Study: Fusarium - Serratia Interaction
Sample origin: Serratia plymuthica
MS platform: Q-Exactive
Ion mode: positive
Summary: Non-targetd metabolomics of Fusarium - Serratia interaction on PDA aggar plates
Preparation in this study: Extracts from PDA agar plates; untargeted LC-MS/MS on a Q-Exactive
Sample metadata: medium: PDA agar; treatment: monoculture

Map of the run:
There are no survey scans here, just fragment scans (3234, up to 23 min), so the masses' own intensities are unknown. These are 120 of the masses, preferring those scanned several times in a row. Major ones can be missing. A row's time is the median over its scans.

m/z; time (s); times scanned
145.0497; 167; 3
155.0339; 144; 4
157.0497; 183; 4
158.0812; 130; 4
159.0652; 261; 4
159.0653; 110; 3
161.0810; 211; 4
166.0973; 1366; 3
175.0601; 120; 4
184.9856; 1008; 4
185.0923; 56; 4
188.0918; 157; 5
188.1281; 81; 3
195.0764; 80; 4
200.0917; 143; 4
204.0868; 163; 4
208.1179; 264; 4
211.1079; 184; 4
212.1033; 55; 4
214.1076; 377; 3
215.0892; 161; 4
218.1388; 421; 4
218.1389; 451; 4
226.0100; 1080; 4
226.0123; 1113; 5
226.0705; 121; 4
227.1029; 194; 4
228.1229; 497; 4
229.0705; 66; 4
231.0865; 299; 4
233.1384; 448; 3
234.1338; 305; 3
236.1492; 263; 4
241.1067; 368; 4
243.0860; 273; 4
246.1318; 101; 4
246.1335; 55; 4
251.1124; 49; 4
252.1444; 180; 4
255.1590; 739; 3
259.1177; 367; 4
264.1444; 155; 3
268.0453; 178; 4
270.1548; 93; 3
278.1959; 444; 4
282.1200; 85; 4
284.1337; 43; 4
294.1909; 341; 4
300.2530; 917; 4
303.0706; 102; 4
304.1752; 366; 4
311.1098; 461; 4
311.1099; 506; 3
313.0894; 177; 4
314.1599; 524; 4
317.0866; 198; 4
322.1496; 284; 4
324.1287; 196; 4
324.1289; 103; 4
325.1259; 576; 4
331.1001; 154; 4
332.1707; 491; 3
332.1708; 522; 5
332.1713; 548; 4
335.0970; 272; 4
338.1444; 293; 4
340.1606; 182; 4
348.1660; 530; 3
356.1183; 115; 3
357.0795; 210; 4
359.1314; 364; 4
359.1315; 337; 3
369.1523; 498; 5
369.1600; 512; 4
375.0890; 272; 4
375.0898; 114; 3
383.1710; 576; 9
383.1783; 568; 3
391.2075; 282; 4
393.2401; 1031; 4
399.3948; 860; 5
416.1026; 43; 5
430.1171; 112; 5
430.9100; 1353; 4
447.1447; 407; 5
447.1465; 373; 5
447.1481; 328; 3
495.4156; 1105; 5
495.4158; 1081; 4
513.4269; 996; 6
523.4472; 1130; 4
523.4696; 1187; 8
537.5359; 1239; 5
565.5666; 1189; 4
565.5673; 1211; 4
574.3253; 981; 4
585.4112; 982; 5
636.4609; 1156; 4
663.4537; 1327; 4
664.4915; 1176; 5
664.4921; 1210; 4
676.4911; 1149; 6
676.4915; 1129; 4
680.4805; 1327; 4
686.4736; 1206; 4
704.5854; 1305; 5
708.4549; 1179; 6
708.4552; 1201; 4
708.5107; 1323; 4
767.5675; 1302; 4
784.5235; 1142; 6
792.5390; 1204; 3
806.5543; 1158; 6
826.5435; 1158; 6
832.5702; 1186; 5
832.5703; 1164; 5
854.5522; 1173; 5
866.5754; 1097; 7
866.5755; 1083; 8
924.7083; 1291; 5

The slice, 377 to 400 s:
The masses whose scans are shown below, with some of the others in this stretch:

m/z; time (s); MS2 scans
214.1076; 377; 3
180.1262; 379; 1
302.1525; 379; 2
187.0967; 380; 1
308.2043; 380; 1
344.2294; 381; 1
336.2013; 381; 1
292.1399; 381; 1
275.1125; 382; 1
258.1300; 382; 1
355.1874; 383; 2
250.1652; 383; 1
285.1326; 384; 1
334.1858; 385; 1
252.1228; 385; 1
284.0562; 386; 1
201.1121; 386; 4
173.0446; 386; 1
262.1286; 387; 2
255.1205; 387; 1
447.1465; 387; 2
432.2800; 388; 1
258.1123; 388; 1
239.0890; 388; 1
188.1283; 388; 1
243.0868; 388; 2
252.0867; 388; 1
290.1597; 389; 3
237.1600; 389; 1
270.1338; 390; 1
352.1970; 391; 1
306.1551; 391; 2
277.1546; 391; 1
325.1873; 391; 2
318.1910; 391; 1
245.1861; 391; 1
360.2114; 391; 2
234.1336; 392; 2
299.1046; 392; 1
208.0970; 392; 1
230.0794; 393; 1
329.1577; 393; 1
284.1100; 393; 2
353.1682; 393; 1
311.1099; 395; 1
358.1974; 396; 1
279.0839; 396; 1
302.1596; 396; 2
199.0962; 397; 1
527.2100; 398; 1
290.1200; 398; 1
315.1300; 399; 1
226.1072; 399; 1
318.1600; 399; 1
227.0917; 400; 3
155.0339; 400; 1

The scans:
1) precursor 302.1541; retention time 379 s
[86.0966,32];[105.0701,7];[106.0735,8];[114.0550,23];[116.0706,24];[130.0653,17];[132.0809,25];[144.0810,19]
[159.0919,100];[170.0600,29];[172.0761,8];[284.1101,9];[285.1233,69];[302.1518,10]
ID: Small ions: 144.0810 C10H10N+, 132.0809 C9H10N+, 130.0653 C9H8N+, 116.0706 C5H10NO2+, 114.0550 C5H8NO2+, 105.0701 C8H9+, 86.0966 C5H12N+. Commonly read as 130.0653 (indole methylene), 86.0966 (leucine or isoleucine immonium), though other structures fit. Formula: undetermined. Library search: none.

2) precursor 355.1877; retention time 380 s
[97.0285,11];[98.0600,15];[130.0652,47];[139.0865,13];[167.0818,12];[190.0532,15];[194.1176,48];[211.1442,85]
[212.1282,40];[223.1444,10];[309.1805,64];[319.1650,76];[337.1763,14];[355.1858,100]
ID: Ion C17H27N2O6+, likely [M+H]+ of C17H26N2O6; structure open. (p = 0.82).
Ranked candidates for C17H26N2O6 [M+H]+: CC(C)CC1C(=O)N2CCCC2C2(O)OC(C(=O)O)(C(C)C)C(=O)N12: 0.27 | not listed: 0.73
Peak assignments: 97.0285 C5H5O2+ | 98.0600 C5H8NO+ | 130.0652 C9H8N+ | 139.0865 C7H11N2O+ | 167.0818 C8H11N2O2+ | 194.1176 C11H16NO2+ | 211.1442 C11H19N2O2+ | 212.1282 C11H18NO3+ | 223.1444 C12H19N2O2+ | 309.1805 C16H25N2O4+ (CH2O2 lost) | 319.1650 C17H23N2O4+ (2 H2O lost) | 337.1763 C17H25N2O5+ (H2O lost) | 355.1858 precursor

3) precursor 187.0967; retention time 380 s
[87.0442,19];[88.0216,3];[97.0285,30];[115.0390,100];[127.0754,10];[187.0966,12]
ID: Ion C9H15O4+, likely [M+H]+ of C9H14O4; structure open. (p = 0.70).
Peak assignments: 87.0442 C4H7O2+ | 97.0285 C5H5O2+ (C4H10O2 lost) | 115.0390 C5H7O3+ (C4H8O lost) | 127.0754 C7H11O2+ (C2H4O2 lost) | 187.0966 precursor

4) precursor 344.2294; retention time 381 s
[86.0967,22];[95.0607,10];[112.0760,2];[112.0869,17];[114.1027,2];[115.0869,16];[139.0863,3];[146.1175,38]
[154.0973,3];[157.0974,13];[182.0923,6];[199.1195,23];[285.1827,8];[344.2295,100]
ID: Ion formula probably C15H30N5O4+. (p = 0.58).
Peak assignments: 86.0967 C5H12N+ | 95.0607 C5H7N2+ | 112.0760 C6H10NO+ | 112.0869 C5H10N3+ | 114.1027 C5H12N3+ | 115.0869 C5H11N2O+ | 139.0863 C7H11N2O+ | 146.1175 C7H16NO2+ | 154.0973 C7H12N3O+ | 157.0974 C7H13N2O2+ | 182.0923 C8H12N3O2+ | 199.1195 C8H15N4O2+ | 344.2295 precursor

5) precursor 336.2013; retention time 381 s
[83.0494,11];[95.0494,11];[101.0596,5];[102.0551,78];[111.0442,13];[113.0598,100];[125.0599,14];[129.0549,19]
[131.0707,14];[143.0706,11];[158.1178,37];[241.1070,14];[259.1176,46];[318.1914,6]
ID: Ion formula probably C15H30NO7+. (p = 0.64).
Peak assignments: 83.0494 C5H7O+ | 95.0494 C6H7O+ | 101.0596 C5H9O2+ | 102.0551 C4H8NO2+ | 111.0442 C6H7O2+ | 113.0598 C6H9O2+ | 125.0599 C7H9O2+ | 129.0549 C6H9O3+ | 131.0707 C6H11O3+ | 143.0706 C7H11O3+ | 158.1178 C8H16NO2+ | 241.1070 C12H17O5+ | 259.1176 C12H19O6+ | 318.1914 C15H28NO6+ (H2O lost)

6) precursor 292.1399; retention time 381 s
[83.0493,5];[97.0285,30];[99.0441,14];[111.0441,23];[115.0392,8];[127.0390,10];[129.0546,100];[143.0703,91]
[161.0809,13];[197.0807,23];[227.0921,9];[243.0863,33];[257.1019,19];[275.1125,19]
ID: Ion C12H22NO7+, likely [M+NH4]+ of C12H18O7; structure open. (p = 0.99).
Peak assignments: 83.0493 C5H7O+ | 97.0285 C5H5O2+ | 99.0441 C5H7O2+ | 111.0441 C6H7O2+ | 115.0392 C5H7O3+ | 127.0390 C6H7O3+ | 129.0546 C6H9O3+ | 143.0703 C7H11O3+ | 161.0809 C7H13O4+ | 197.0807 C10H13O4+ | 227.0921 C11H15O5+ | 243.0863 C11H15O6+ | 257.1019 C12H17O6+ (H2O + NH3 lost) | 275.1125 C12H19O7+ (NH3 lost)

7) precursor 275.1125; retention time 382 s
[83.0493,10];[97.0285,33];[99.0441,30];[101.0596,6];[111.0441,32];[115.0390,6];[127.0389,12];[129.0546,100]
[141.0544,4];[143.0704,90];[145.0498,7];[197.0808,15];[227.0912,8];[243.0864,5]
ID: Ion formula C12H19O7+; adduct and structure open. (p = 1.00).
Peak assignments: 83.0493 C5H7O+ | 97.0285 C5H5O2+ | 99.0441 C5H7O2+ | 101.0596 C5H9O2+ | 111.0441 C6H7O2+ | 115.0390 C5H7O3+ | 127.0389 C6H7O3+ | 129.0546 C6H9O3+ | 143.0704 C7H11O3+ | 145.0498 C6H9O4+ | 197.0808 C10H13O4+ (C2H6O3 lost) | 227.0912 C11H15O5+ (CH4O2 lost) | 243.0864 C11H15O6+ (CH4O lost)

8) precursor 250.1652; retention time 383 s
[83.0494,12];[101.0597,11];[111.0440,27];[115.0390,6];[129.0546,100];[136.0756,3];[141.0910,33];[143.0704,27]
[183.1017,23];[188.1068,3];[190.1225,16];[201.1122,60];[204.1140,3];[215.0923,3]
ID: Ion C11H24NO5+, likely [M+NH4]+ of C11H20O5; structure open. (p = 0.96).
Peak assignments: 83.0494 C5H7O+ | 101.0597 C5H9O2+ | 111.0440 C6H7O2+ | 115.0390 C5H7O3+ | 129.0546 C6H9O3+ | 141.0910 C8H13O2+ | 183.1017 C10H15O3+ | 201.1122 C10H17O4+

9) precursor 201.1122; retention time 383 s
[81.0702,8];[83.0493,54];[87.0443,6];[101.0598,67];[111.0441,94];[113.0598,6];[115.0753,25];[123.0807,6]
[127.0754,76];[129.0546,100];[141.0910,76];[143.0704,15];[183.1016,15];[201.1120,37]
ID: Ion formula C10H17O4+; adduct and structure open. (p = 0.99).
Peak assignments: 81.0702 C6H9+ | 83.0493 C5H7O+ | 87.0443 C4H7O2+ | 101.0598 C5H9O2+ | 111.0441 C6H7O2+ (C4H10O2 lost) | 113.0598 C6H9O2+ (C4H8O2 lost) | 115.0753 C6H11O2+ (C4H6O2 lost) | 123.0807 C8H11O+ (C2H6O3 lost) | 127.0754 C7H11O2+ (C3H6O2 lost) | 129.0546 C6H9O3+ (C4H8O lost) | 141.0910 C8H13O2+ (C2H4O2 lost) | 143.0704 C7H11O3+ (C3H6O lost) | 183.1016 C10H15O3+ (H2O lost) | 201.1120 precursor

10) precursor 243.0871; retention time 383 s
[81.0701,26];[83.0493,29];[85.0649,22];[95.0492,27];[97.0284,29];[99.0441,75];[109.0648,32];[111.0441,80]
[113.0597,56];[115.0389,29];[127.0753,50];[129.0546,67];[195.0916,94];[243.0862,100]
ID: Ion formula C11H15O6+; adduct and structure open. (p = 0.99).
Peak assignments: 81.0701 C6H9+ | 83.0493 C5H7O+ | 85.0649 C5H9O+ | 95.0492 C6H7O+ | 97.0284 C5H5O2+ | 99.0441 C5H7O2+ | 109.0648 C7H9O+ | 111.0441 C6H7O2+ | 113.0597 C6H9O2+ | 115.0389 C5H7O3+ | 127.0753 C7H11O2+ | 129.0546 C6H9O3+ | 243.0862 precursor

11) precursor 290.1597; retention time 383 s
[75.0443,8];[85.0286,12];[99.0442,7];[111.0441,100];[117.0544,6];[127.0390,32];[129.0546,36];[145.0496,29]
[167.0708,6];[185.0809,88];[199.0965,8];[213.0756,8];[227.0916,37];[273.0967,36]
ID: Ion C13H24NO6+, likely [M+NH4]+ of C13H20O6; structure open. (p = 0.79).
Peak assignments: 75.0443 C3H7O2+ | 85.0286 C4H5O2+ | 99.0442 C5H7O2+ | 111.0441 C6H7O2+ | 117.0544 C5H9O3+ | 127.0390 C6H7O3+ | 129.0546 C6H9O3+ | 145.0496 C6H9O4+ | 185.0809 C9H13O4+ | 199.0965 C10H15O4+ (C3H9NO2 lost) | 213.0756 C10H13O5+ | 227.0916 C11H15O5+

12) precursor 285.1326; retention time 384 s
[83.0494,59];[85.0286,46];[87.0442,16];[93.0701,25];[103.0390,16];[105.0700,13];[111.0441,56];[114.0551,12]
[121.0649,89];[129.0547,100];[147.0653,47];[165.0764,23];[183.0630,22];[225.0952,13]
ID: Ion C14H21O6+, likely [M+H]+ of C14H20O6; structure open. (p = 0.96).
Peak assignments: 83.0494 C5H7O+ | 85.0286 C4H5O2+ | 87.0442 C4H7O2+ | 93.0701 C7H9+ | 103.0390 C4H7O3+ | 105.0700 C8H9+ | 111.0441 C6H7O2+ | 121.0649 C8H9O+ | 129.0547 C6H9O3+ | 147.0653 C6H11O4+ | 165.0764 C6H13O5+

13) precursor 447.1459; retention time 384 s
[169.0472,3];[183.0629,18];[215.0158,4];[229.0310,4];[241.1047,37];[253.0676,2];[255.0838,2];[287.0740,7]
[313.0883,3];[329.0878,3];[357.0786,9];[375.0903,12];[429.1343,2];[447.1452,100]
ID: Candidate ion formulas, none certain: C17H28NaO12+, score 0.19. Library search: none.

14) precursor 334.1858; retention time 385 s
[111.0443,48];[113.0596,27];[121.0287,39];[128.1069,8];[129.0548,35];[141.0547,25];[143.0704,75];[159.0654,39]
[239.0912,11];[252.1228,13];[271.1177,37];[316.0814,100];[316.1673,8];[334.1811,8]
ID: Ion formula probably C15H28NO7+. This spectrum alone may not be enough to confirm it. (p = 0.77).
Peak assignments: 111.0443 C6H7O2+ | 113.0596 C6H9O2+ | 121.0287 C7H5O2+ | 129.0548 C6H9O3+ | 141.0547 C7H9O3+ | 143.0704 C7H11O3+ | 159.0654 C7H11O4+ | 239.0912 C12H15O5+ | 252.1228 C13H18NO4+ | 271.1177 C13H19O6+

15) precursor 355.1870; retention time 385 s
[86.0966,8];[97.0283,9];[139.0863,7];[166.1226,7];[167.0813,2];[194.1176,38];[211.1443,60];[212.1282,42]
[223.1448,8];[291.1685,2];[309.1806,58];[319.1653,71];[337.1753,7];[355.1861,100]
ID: Ion C17H27N2O6+, likely [M+H]+ of C17H26N2O6; structure open. (p = 0.84).
Ranked candidates for C17H26N2O6 [M+H]+: CC(C)CC1C(=O)N2CCCC2C2(O)OC(C(=O)O)(C(C)C)C(=O)N12: 0.27 | not listed: 0.73
Peak assignments: 86.0966 C5H12N+ | 97.0283 C5H5O2+ | 139.0863 C7H11N2O+ | 166.1226 C10H16NO+ | 194.1176 C11H16NO2+ | 211.1443 C11H19N2O2+ | 212.1282 C11H18NO3+ | 223.1448 C12H19N2O2+ | 309.1806 C16H25N2O4+ (CH2O2 lost) | 319.1653 C17H23N2O4+ (2 H2O lost) | 337.1753 C17H25N2O5+ (H2O lost) | 355.1861 precursor

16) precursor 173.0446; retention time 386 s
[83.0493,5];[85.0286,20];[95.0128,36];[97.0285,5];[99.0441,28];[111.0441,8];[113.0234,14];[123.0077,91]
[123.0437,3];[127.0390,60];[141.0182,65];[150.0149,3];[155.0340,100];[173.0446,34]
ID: Ion formula C7H9O5+; adduct and structure open. (p = 1.00).
Peak assignments: 83.0493 C5H7O+ (C2H2O4 lost) | 85.0286 C4H5O2+ (C3H4O3 lost) | 95.0128 C5H3O2+ (C2H6O3 lost) | 97.0285 C5H5O2+ (C2H4O3 lost) | 99.0441 C5H7O2+ (C2H2O3 lost) | 111.0441 C6H7O2+ (CH2O3 lost) | 113.0234 C5H5O3+ (C2H4O2 lost) | 127.0390 C6H7O3+ (CH2O2 lost) | 141.0182 C6H5O4+ (CH4O lost) | 155.0340 C7H7O4+ (H2O lost) | 173.0446 precursor

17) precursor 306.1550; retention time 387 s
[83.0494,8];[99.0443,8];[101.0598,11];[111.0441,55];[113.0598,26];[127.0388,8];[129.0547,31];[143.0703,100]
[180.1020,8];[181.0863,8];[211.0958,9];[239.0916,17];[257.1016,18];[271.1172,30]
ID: Ion C13H24NO7+, likely [M+NH4]+ of C13H20O7; structure open. (p = 0.96).
Peak assignments: 83.0494 C5H7O+ | 99.0443 C5H7O2+ | 101.0598 C5H9O2+ | 111.0441 C6H7O2+ | 113.0598 C6H9O2+ | 127.0388 C6H7O3+ | 129.0547 C6H9O3+ | 143.0703 C7H11O3+ | 180.1020 C10H14NO2+ | 181.0863 C10H13O3+ | 211.0958 C11H15O4+ | 239.0916 C12H15O5+ | 257.1016 C12H17O6+ | 271.1172 C13H19O6+ (H2O + NH3 lost)

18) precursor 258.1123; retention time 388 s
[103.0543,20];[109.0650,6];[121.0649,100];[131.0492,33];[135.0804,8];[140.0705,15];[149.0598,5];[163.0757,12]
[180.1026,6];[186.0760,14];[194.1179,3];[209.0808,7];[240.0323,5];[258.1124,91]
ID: Ion C15H16NO3+, likely [M+H]+ of C15H15NO3; structure open. (p = 0.84).
Peak assignments: 103.0543 C8H7+ | 109.0650 C7H9O+ | 121.0649 C8H9O+ | 131.0492 C9H7O+ | 135.0804 C9H11O+ | 140.0705 C7H10NO2+ | 149.0598 C9H9O2+ | 163.0757 C10H11O2+ (C5H5NO lost) | 258.1124 precursor

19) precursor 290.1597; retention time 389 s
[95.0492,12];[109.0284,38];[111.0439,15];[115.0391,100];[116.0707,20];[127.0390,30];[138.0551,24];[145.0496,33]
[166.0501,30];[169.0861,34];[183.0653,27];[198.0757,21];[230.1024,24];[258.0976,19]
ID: Ion formula probably C13H24NO6+. This scan alone may not settle the call. (p = 0.76).
Peak assignments: 95.0492 C6H7O+ | 109.0284 C6H5O2+ | 111.0439 C6H7O2+ | 115.0391 C5H7O3+ | 127.0390 C6H7O3+ | 145.0496 C6H9O4+ | 169.0861 C9H13O3+ | 230.1024 C10H16NO5+ (C3H8O lost)

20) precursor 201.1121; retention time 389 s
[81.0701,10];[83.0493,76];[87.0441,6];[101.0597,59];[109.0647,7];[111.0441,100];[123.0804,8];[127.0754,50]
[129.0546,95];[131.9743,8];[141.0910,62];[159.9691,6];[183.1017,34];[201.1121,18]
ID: Ion formula C10H17O4+; adduct and structure open. (p = 0.99).
Peak assignments: 81.0701 C6H9+ | 83.0493 C5H7O+ | 87.0441 C4H7O2+ | 101.0597 C5H9O2+ | 109.0647 C7H9O+ (C3H8O3 lost) | 111.0441 C6H7O2+ (C4H10O2 lost) | 123.0804 C8H11O+ (C2H6O3 lost) | 127.0754 C7H11O2+ (C3H6O2 lost) | 129.0546 C6H9O3+ (C4H8O lost) | 141.0910 C8H13O2+ (C2H4O2 lost) | 183.1017 C10H15O3+ (H2O lost) | 201.1121 precursor

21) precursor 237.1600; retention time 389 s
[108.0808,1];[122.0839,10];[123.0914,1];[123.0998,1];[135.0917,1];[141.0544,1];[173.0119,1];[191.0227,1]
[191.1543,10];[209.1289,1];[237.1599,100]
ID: Ion C13H21N2O2+, likely [M+H]+ of C13H20N2O2; structure open. (p = 0.95). Likely class: Carboxylic acids and derivatives.
Peak assignments: 108.0808 C7H10N+ | 122.0839 C7H10N2+• | 123.0914 C7H11N2+ | 135.0917 C8H11N2+ | 191.1543 C12H19N2+ (CH2O2 lost) | 209.1289 C11H17N2O2+ (C2H4 lost) | 237.1599 precursor

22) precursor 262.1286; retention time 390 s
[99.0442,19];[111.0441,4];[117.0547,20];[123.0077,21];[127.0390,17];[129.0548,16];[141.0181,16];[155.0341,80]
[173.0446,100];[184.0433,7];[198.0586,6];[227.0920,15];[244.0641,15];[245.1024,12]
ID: Ion C11H20NO6+, likely [M+NH4]+ of C11H16O6; structure open. (p = 0.99).
Peak assignments: 99.0442 C5H7O2+ | 111.0441 C6H7O2+ | 117.0547 C5H9O3+ | 127.0390 C6H7O3+ | 129.0548 C6H9O3+ | 141.0181 C6H5O4+ | 173.0446 C7H9O5+ (C4H11NO lost) | 227.0920 C11H15O5+ (H2O + NH3 lost) | 245.1024 C11H17O6+ (NH3 lost)

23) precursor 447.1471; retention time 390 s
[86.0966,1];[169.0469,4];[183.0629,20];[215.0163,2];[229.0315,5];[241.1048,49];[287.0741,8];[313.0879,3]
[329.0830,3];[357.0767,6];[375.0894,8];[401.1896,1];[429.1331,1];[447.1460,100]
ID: Candidate ion formulas, none certain: C15H31N2O9S2+, score 0.12. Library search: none.

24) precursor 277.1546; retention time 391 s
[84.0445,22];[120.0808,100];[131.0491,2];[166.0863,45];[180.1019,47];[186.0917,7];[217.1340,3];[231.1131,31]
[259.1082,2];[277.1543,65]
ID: Ion formula probably C15H21N2O3+. (p = 0.80). Likely class: Carboxylic acids and derivatives.
Peak assignments: 84.0445 C4H6NO+ | 120.0808 C8H10N+ | 166.0863 C9H12NO2+ | 180.1019 C10H14NO2+ (C5H7NO lost) | 186.0917 C12H12NO+ (C3H9NO2 lost) | 231.1131 C13H15N2O2+ (C2H6O lost) | 277.1543 precursor

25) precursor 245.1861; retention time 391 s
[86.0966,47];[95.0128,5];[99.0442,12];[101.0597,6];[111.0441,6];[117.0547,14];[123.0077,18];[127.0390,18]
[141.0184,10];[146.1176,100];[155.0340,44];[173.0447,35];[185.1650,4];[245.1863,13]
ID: Small ions: 117.0547 C5H9O3+, 99.0442 C5H7O2+, 86.0966 C5H12N+. Commonly read as 86.0966 (leucine or isoleucine immonium), though other structures fit. Formula: undetermined. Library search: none.

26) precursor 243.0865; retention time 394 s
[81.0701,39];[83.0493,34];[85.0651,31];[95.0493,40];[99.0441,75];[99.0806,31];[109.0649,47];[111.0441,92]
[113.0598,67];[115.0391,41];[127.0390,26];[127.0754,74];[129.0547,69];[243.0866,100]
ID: Ion formula C11H15O6+; adduct and structure open. (p = 0.99).
Peak assignments: 81.0701 C6H9+ | 83.0493 C5H7O+ | 85.0651 C5H9O+ | 95.0493 C6H7O+ | 99.0441 C5H7O2+ | 99.0806 C6H11O+ | 109.0649 C7H9O+ | 111.0441 C6H7O2+ | 113.0598 C6H9O2+ | 115.0391 C5H7O3+ | 127.0390 C6H7O3+ | 127.0754 C7H11O2+ | 129.0547 C6H9O3+ | 243.0866 precursor

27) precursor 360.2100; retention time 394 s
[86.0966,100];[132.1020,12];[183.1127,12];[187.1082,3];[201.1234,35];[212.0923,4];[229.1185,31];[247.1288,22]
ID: Small ions: 132.1020 C6H14NO2+, 86.0966 C5H12N+. Commonly read as 86.0966 (leucine or isoleucine immonium), though other structures fit. Formula: undetermined. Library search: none.

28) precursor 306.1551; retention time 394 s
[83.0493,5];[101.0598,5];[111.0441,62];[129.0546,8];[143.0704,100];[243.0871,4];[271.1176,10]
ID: Ion formula C13H24NO7+; adduct and structure open. (p = 1.00).
Peak assignments: 83.0493 C5H7O+ | 101.0598 C5H9O2+ | 111.0441 C6H7O2+ | 129.0546 C6H9O3+ | 143.0704 C7H11O3+ | 271.1176 C13H19O6+ (H2O + NH3 lost)

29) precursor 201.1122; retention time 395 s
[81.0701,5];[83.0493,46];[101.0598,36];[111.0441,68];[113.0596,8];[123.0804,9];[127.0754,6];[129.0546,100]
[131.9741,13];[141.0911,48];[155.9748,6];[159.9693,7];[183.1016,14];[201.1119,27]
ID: Ion formula C10H17O4+; adduct and structure open. (p = 0.99).
Peak assignments: 81.0701 C6H9+ | 83.0493 C5H7O+ | 101.0598 C5H9O2+ | 111.0441 C6H7O2+ (C4H10O2 lost) | 113.0596 C6H9O2+ (C4H8O2 lost) | 123.0804 C8H11O+ (C2H6O3 lost) | 127.0754 C7H11O2+ (C3H6O2 lost) | 129.0546 C6H9O3+ (C4H8O lost) | 141.0911 C8H13O2+ (C2H4O2 lost) | 183.1016 C10H15O3+ (H2O lost) | 201.1119 precursor

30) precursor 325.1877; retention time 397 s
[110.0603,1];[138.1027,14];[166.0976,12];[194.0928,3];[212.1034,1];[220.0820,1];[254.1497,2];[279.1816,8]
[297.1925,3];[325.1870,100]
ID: Ion C15H25N4O4+, likely [M+H]+ of C15H24N4O4; structure open. (p = 0.79). Likely class: Carboxylic acids and derivatives.
Peak assignments: 138.1027 C7H12N3+ | 166.0976 C8H12N3O+ | 194.0928 C9H12N3O2+ | 212.1034 C9H14N3O3+ | 254.1497 C12H20N3O3+ (C3H5NO lost) | 279.1816 C14H23N4O2+ (CH2O2 lost) | 297.1925 C14H25N4O3+ (CO lost) | 325.1870 precursor

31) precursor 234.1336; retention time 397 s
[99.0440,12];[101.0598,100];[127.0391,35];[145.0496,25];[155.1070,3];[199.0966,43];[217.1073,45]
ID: Ion formula C10H20NO5+; adduct and structure open. (p = 1.00).
Peak assignments: 99.0440 C5H7O2+ | 101.0598 C5H9O2+ | 127.0391 C6H7O3+ | 145.0496 C6H9O4+ (C4H11NO lost) | 199.0966 C10H15O4+ (H2O + NH3 lost) | 217.1073 C10H17O5+ (NH3 lost)

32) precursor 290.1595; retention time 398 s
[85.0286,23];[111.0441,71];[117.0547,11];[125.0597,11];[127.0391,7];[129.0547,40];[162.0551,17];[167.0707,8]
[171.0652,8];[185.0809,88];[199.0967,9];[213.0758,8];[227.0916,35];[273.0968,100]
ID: Ion C13H24NO6+, likely [M+NH4]+ of C13H20O6; structure open. (p = 0.79).
Peak assignments: 85.0286 C4H5O2+ | 111.0441 C6H7O2+ | 117.0547 C5H9O3+ | 125.0597 C7H9O2+ | 127.0391 C6H7O3+ | 129.0547 C6H9O3+ | 171.0652 C8H11O4+ | 185.0809 C9H13O4+ | 199.0967 C10H15O4+ (C3H9NO2 lost) | 213.0758 C10H13O5+ | 227.0916 C11H15O5+

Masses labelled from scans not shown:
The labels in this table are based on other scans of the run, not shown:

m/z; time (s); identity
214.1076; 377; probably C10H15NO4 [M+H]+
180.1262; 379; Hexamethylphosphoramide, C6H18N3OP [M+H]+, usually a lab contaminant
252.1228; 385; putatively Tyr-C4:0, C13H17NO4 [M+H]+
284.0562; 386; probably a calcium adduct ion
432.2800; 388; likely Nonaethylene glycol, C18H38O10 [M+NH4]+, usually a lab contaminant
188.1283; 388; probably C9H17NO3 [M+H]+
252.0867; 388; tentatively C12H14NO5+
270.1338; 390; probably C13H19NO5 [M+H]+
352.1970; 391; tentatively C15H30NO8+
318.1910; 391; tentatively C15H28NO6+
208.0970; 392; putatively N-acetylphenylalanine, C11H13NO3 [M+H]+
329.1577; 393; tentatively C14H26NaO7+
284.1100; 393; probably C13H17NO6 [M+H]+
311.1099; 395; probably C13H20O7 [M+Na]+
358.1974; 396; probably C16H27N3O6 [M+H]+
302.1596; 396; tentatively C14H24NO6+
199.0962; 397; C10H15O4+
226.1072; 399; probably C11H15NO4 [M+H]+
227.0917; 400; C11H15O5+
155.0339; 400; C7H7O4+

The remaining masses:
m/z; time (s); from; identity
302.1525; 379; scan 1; unknown
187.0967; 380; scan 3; probably C9H14O4 [M+H]+
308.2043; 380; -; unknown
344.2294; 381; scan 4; tentatively C15H30N5O4+
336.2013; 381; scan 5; tentatively C15H30NO7+
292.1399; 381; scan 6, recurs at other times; probably C12H18O7 [M+NH4]+ (perhaps background, or a peak's tail)
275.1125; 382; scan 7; C12H19O7+
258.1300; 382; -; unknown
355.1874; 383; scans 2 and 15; probably C17H26N2O6 [M+H]+
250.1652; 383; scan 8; probably C11H20O5 [M+NH4]+
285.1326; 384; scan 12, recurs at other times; probably C14H20O6 [M+H]+ (perhaps background, or a peak's tail)
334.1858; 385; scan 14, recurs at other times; tentatively C15H28NO7+ (perhaps background, or a peak's tail)
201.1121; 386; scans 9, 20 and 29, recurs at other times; C10H17O4+ (perhaps background, or a peak's tail)
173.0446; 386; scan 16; C7H9O5+
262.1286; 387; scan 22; probably C11H16O6 [M+NH4]+
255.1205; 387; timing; probably [M+Na]+ of the molecule that gives 250.1652 (C11H20O5)
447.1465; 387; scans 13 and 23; unknown
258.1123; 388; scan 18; probably C15H15NO3 [M+H]+
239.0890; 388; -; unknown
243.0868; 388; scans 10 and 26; C11H15O6+
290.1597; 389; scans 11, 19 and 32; probably C13H20O6 [M+NH4]+
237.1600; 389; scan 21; probably C13H20N2O2 [M+H]+
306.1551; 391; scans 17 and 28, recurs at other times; probably C13H20O7 [M+NH4]+ (perhaps background, or a peak's tail)
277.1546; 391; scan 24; tentatively C15H21N2O3+
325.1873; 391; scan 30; probably C15H24N4O4 [M+H]+
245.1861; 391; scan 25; unknown
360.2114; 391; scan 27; unknown
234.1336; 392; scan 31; C10H20NO5+
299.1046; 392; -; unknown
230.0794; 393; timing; probably [M+Na]+ of the molecule that gives 208.0970 (putatively N-acetylphenylalanine)
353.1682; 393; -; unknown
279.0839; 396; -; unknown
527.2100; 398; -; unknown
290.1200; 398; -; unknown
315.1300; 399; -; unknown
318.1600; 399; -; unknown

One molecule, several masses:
- At 383 s, 2 masses probably come from one molecule, C11H20O5: 250.1652 [M+NH4]+ and 255.1205 [M+Na]+.
- At 392 s, 2 masses probably come from one molecule, putatively N-acetylphenylalanine (C11H13NO3): 208.0970 [M+H]+ and 230.0794 [M+Na]+.